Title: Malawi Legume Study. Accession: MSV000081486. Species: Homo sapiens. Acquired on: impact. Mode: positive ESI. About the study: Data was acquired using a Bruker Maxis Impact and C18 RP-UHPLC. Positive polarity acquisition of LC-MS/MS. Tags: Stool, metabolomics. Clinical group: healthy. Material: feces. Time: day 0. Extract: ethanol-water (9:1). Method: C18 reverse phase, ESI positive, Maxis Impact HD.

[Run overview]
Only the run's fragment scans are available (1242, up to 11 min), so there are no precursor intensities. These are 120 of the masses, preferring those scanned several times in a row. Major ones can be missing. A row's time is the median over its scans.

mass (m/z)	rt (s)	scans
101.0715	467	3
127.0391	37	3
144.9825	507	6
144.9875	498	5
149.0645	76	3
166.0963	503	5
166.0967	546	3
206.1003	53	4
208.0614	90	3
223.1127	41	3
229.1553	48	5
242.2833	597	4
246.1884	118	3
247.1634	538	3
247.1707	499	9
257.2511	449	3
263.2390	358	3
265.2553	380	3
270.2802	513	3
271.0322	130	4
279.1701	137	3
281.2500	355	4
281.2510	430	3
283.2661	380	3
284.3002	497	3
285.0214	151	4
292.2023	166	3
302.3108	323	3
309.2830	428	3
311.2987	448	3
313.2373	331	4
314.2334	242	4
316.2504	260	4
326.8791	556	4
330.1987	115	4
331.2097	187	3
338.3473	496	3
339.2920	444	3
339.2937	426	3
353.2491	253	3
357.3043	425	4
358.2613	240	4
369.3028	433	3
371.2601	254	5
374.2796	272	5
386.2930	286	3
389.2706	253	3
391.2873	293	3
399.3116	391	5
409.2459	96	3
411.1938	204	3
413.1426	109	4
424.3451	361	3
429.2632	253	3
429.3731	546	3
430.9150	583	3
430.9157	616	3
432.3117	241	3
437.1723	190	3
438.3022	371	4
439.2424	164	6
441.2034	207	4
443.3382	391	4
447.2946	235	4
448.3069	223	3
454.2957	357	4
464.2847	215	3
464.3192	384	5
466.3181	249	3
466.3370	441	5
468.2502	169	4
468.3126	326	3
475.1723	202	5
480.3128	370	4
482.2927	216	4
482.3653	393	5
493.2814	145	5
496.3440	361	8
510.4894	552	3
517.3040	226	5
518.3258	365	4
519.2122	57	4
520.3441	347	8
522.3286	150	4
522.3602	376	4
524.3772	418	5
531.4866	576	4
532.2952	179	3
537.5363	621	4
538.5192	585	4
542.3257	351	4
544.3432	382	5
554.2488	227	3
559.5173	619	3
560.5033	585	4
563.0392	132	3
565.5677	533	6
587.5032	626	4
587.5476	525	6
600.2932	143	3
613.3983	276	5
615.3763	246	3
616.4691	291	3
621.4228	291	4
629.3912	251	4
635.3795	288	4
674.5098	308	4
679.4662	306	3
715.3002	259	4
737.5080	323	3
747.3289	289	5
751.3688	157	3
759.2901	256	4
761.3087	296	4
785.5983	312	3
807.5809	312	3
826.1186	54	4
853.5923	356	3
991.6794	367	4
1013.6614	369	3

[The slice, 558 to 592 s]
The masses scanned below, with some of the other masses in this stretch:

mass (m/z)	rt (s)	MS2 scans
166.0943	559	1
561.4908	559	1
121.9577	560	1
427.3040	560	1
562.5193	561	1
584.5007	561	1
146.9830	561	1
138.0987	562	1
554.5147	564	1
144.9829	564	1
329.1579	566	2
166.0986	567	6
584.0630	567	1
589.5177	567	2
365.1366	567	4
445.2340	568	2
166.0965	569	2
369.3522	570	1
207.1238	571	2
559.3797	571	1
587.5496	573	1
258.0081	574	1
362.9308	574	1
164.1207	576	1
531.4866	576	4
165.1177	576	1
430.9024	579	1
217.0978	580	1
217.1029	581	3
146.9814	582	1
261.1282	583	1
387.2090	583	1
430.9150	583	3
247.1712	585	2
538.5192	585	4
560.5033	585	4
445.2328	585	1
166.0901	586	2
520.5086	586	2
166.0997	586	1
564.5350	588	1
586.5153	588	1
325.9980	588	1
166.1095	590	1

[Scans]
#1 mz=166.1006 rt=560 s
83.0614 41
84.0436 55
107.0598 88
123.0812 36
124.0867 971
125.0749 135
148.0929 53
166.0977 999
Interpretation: C8H12N3O+; most likely C8H11N3O as [M+H]+. No structure assigned. Confidence 0.81.
Fragment ions: 83.0614: C4H7N2+ (C4H5NO lost) | 84.0436: C4H6NO+ (C4H6N2 lost) | 107.0598: C6H7N2+ (C2H5NO lost) | 124.0867: C6H10N3+ (C2H2O lost) | 166.0977: C8H12N3O+ (precursor)
Possible structures for C8H11N3O [M+H]+ (probability): CC(=O)Nc1ccc(C)c(N)n1 (in silico): 8% | N-(2,4-diaminophenyl)acetamide, CC(=O)Nc1ccc(N)cc1N: 8% | CC(=O)Nc1nc(N)ccc1C (in silico): 4% | CC(=O)Nc1cc(C)cc(N)n1 (in silico): 4% | other: 76%

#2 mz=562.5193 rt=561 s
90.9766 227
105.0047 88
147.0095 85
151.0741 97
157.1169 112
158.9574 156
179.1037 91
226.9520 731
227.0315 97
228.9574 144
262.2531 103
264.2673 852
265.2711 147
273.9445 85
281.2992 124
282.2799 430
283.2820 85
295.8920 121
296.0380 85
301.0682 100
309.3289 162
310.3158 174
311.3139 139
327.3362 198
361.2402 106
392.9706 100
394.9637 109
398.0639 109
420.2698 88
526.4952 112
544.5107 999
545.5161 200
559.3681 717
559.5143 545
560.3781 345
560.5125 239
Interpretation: A weak lead: Cer 36:3;O2, C36H67NO3, [M+H]+.

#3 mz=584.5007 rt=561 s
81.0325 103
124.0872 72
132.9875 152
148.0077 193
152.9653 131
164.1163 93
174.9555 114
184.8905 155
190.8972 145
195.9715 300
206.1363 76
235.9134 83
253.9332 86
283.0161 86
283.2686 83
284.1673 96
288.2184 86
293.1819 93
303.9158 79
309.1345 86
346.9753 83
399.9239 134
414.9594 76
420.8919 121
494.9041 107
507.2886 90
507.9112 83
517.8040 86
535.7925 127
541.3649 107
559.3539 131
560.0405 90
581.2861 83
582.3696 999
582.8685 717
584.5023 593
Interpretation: Elutes with scan 2, and the two masses fit one molecule, C36H67NO3, as [M+H]+ there and [M+Na]+ here. So this ion is probably C36H67NNaO3+.

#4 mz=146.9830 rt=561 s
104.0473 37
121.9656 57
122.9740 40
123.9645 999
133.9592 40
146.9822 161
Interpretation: Likely inorganic or metal-containing ion. Confidence 0.80.

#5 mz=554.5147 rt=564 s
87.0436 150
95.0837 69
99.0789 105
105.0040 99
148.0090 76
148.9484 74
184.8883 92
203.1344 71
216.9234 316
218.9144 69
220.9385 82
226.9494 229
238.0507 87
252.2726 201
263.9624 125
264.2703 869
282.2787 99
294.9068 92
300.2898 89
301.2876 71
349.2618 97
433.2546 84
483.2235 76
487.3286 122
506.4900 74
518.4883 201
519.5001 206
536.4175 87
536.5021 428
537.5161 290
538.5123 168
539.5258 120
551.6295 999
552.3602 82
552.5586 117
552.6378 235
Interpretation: Ion formula C34H68NO4+; adduct and structure open. This scan alone may not settle the call.

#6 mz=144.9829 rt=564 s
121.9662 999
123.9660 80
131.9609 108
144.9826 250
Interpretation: Likely inorganic or metal-containing ion. Confidence 0.80.

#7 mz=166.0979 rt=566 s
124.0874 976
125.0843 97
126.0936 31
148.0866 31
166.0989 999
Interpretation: C8H12N3O+; most likely C8H11N3O as [M+H]+. No structure assigned. Confidence 0.89. Class: Organonitrogen compounds. This scan alone may not settle the call.
Fragment ions: 124.0874: C6H10N3+ (C2H2O lost) | 166.0989: C8H12N3O+ (precursor)
Possible structures for C8H11N3O [M+H]+ (probability): N-(2,5-dimethylpyrimidin-4-yl)acetamide, CC(=O)Nc1nc(C)ncc1C (in silico): 6% | N-(2,6-dimethylpyrimidin-4-yl)acetamide, CC(=O)Nc1cc(C)nc(C)n1 (in silico): 5% | N-(4,6-dimethylpyrimidin-2-yl)acetamide, CC(=O)Nc1nc(C)cc(C)n1: 5% | other: 84%

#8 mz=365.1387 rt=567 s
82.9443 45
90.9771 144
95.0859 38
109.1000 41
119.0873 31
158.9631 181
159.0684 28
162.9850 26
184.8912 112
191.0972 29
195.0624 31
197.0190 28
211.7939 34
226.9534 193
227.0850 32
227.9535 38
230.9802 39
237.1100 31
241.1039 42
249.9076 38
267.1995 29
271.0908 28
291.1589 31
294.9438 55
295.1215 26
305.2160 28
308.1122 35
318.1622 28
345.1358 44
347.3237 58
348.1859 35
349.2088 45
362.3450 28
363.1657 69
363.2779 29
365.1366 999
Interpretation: Best ion formula, uncertain: C20H22NaO5+. This scan alone may not settle the call.

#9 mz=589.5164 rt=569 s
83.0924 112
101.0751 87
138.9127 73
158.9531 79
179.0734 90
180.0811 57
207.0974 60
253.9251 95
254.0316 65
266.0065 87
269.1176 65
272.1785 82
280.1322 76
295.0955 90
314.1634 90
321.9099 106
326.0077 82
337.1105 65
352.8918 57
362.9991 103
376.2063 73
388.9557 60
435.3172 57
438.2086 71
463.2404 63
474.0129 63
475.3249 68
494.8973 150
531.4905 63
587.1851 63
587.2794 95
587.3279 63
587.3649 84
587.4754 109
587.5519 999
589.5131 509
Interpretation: Best ion formula, uncertain: C36H70NaO4+. This scan alone may not settle the call.

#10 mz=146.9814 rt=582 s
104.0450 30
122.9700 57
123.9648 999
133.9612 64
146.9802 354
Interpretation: Likely inorganic or metal-containing ion. Confidence 0.80.

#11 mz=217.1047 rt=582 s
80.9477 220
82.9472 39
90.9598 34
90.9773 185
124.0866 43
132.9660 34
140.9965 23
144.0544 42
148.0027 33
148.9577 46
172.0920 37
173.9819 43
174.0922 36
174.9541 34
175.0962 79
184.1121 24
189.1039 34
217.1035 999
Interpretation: Likely inorganic or metal-containing ion. This scan alone may not settle the call. Confidence 0.70.

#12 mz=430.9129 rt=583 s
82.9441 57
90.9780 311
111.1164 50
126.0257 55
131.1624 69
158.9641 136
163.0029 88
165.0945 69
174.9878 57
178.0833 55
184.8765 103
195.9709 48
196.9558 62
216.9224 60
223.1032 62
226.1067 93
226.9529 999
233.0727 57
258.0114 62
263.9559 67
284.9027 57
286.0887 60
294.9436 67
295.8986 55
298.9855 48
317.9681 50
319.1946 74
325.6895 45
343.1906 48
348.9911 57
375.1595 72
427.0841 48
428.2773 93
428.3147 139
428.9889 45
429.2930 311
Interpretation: Likely salt cluster ion. This scan alone may not settle the call. Confidence 0.76.

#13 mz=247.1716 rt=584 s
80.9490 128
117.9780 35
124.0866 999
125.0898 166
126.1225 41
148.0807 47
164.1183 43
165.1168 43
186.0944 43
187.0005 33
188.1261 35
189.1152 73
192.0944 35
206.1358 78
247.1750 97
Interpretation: Best ion formula, uncertain: C16H23O2+. This scan alone may not settle the call. Much of the strong signal is not assigned to this ion.

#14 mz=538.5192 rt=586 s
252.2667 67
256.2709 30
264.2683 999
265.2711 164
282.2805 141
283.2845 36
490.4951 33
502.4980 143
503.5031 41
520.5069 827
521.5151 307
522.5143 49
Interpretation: Lipid Cer 18:1;O2/16:0 (C34H67NO3, [M+H]+), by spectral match.
Fragment ions: 252.2667: C17H34N+ | 264.2683: C18H34N+ | 282.2805: C18H36NO+ | 490.4951: C33H64NO+ (CH4O2 lost) | 502.4980: C34H64NO+ (2 H2O lost) | 520.5069: C34H66NO2+ (H2O lost)

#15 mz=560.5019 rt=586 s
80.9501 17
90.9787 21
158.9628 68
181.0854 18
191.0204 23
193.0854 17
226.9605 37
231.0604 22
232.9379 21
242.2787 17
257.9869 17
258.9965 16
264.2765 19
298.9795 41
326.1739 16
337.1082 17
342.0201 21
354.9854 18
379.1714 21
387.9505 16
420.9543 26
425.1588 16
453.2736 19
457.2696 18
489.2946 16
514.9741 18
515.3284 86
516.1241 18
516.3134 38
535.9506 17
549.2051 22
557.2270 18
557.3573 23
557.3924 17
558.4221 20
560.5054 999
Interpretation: Appears at about the same time as scan 14, and the two masses fit one molecule, C34H67NO3, as [M+H]+ there and [M+Na]+ here. Going by this scan only: Best ion formula, uncertain: C36H66NO3+. This scan alone may not settle the call.

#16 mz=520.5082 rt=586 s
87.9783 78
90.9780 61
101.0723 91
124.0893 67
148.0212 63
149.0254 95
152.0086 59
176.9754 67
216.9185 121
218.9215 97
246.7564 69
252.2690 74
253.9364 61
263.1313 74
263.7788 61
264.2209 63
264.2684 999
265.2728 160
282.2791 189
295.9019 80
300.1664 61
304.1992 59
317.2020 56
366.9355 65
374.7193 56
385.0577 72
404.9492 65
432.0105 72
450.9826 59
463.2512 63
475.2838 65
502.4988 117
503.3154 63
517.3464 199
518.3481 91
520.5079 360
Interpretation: Comes out with scan 14, and the two masses fit one molecule, C34H67NO3, as [M+H]+ there and [M+H-H2O]+ here. Likely the lipid Cer 34:1;O2 (C34H67NO3, [M+H-H2O]+). Confidence 0.89.
Fragment ions: 252.2690: C17H34N+ | 264.2684: C18H34N+ | 282.2791: C18H36NO+ | 502.4988: C34H64NO+ (H2O lost) | 520.5079: C34H66NO2+ (precursor)

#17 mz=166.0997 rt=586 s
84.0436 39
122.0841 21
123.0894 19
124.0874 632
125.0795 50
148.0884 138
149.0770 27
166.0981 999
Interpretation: C8H12N3O+; most likely C8H11N3O as [M+H]+. No structure assigned. Confidence 0.83.
Fragment ions: 84.0436: C4H6NO+ (C4H6N2 lost) | 124.0874: C6H10N3+ (C2H2O lost) | 148.0884: C8H10N3+ (H2O lost) | 166.0981: C8H12N3O+ (precursor)
Possible structures for C8H11N3O [M+H]+ (probability): N-(2,4-diaminophenyl)acetamide, CC(=O)Nc1ccc(N)cc1N: 6% | CC(=O)Nc1ccc(C)c(N)n1 (in silico): 5% | CC(=O)Nc1nc(N)ccc1C (in silico): 4% | CC(=O)Nc1cc(C)cc(N)n1 (in silico): 4% | other: 81%

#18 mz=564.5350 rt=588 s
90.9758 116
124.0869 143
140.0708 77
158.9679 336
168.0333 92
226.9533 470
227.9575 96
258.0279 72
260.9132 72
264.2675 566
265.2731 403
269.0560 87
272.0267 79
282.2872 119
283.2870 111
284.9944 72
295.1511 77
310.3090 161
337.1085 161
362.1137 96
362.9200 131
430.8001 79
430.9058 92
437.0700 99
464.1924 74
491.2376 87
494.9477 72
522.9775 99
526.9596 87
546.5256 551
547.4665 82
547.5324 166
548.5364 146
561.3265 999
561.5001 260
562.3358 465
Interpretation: Ion formula C36H70NO3+; adduct and structure open. This scan alone may not settle the call. Much of the strong signal is not assigned to this ion.

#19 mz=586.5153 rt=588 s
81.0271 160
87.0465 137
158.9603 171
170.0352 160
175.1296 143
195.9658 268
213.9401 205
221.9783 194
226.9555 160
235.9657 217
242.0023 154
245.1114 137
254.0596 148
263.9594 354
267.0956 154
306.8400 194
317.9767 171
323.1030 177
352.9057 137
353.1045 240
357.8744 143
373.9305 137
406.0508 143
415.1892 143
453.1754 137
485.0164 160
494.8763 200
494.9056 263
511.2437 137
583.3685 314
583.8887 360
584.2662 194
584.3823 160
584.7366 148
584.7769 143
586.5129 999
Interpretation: Best ion formula, uncertain: C36H69NNaO3+. This ion alone may not settle the call. Much of the strong signal is not assigned to this ion.

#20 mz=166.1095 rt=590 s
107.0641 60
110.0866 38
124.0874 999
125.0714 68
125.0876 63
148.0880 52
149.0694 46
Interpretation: No annotation.

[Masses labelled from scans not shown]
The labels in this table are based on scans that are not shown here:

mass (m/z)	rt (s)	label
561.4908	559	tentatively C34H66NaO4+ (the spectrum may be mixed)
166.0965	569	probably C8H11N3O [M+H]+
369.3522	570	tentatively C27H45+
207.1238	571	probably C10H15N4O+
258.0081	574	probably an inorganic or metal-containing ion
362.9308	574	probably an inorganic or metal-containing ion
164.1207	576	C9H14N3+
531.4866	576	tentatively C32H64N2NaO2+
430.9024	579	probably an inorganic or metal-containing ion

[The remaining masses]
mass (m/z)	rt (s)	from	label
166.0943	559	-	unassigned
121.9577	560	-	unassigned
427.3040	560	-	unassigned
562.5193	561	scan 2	tentatively Cer 36:3;O2, C36H67NO3 [M+H]+
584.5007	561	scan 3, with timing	probably [M+Na]+ of the molecule that gives 562.5193 (tentatively Cer 36:3;O2)
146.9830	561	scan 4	probably an inorganic or metal-containing ion
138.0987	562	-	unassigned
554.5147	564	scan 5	probably C34H68NO4+
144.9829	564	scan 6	probably an inorganic or metal-containing ion
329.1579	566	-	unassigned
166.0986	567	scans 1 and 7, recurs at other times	probably C8H11N3O [M+H]+ (perhaps background, or a peak's tail)
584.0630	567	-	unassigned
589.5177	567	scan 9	tentatively C36H70NaO4+
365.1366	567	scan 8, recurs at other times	tentatively C20H22NaO5+ (perhaps background, or a peak's tail)
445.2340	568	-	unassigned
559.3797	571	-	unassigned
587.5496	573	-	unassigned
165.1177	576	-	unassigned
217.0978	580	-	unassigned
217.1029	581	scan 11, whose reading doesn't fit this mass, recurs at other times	unassigned (perhaps background, or a peak's tail)
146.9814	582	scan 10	probably an inorganic or metal-containing ion
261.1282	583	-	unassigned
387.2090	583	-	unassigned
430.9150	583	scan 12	probably a salt cluster ion
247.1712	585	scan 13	tentatively C16H23O2+ (the spectrum may be mixed)
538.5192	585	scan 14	putatively Cer 18:1;O2/16:0, C34H67NO3 [M+H]+
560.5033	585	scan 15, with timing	tentatively C36H66NO3+, though it may just be [M+Na]+ of the molecule that gives 538.5192 (putatively Cer 18:1;O2/16:0)
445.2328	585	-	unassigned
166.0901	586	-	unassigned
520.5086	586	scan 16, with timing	probably [M+H-H2O]+ of the molecule that gives 538.5192 (putatively Cer 18:1;O2/16:0)
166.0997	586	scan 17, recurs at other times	probably C8H11N3O [M+H]+ (perhaps background, or a peak's tail)
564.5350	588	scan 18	probably C36H70NO3+ (the spectrum may be mixed)
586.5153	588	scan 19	tentatively C36H69NNaO3+ (the spectrum may be mixed)
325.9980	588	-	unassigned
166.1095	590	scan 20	unassigned

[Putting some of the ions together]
- At 561 s, 2 masses probably come from one molecule, tentatively Cer 36:3;O2 (C36H67NO3): 562.5193 [M+H]+ and 584.5007 [M+Na]+.
- At 585 s, 2 masses probably come from one molecule, putatively Cer 18:1;O2/16:0 (C34H67NO3): 538.5192 [M+H]+ and 520.5086 [M+H-H2O]+.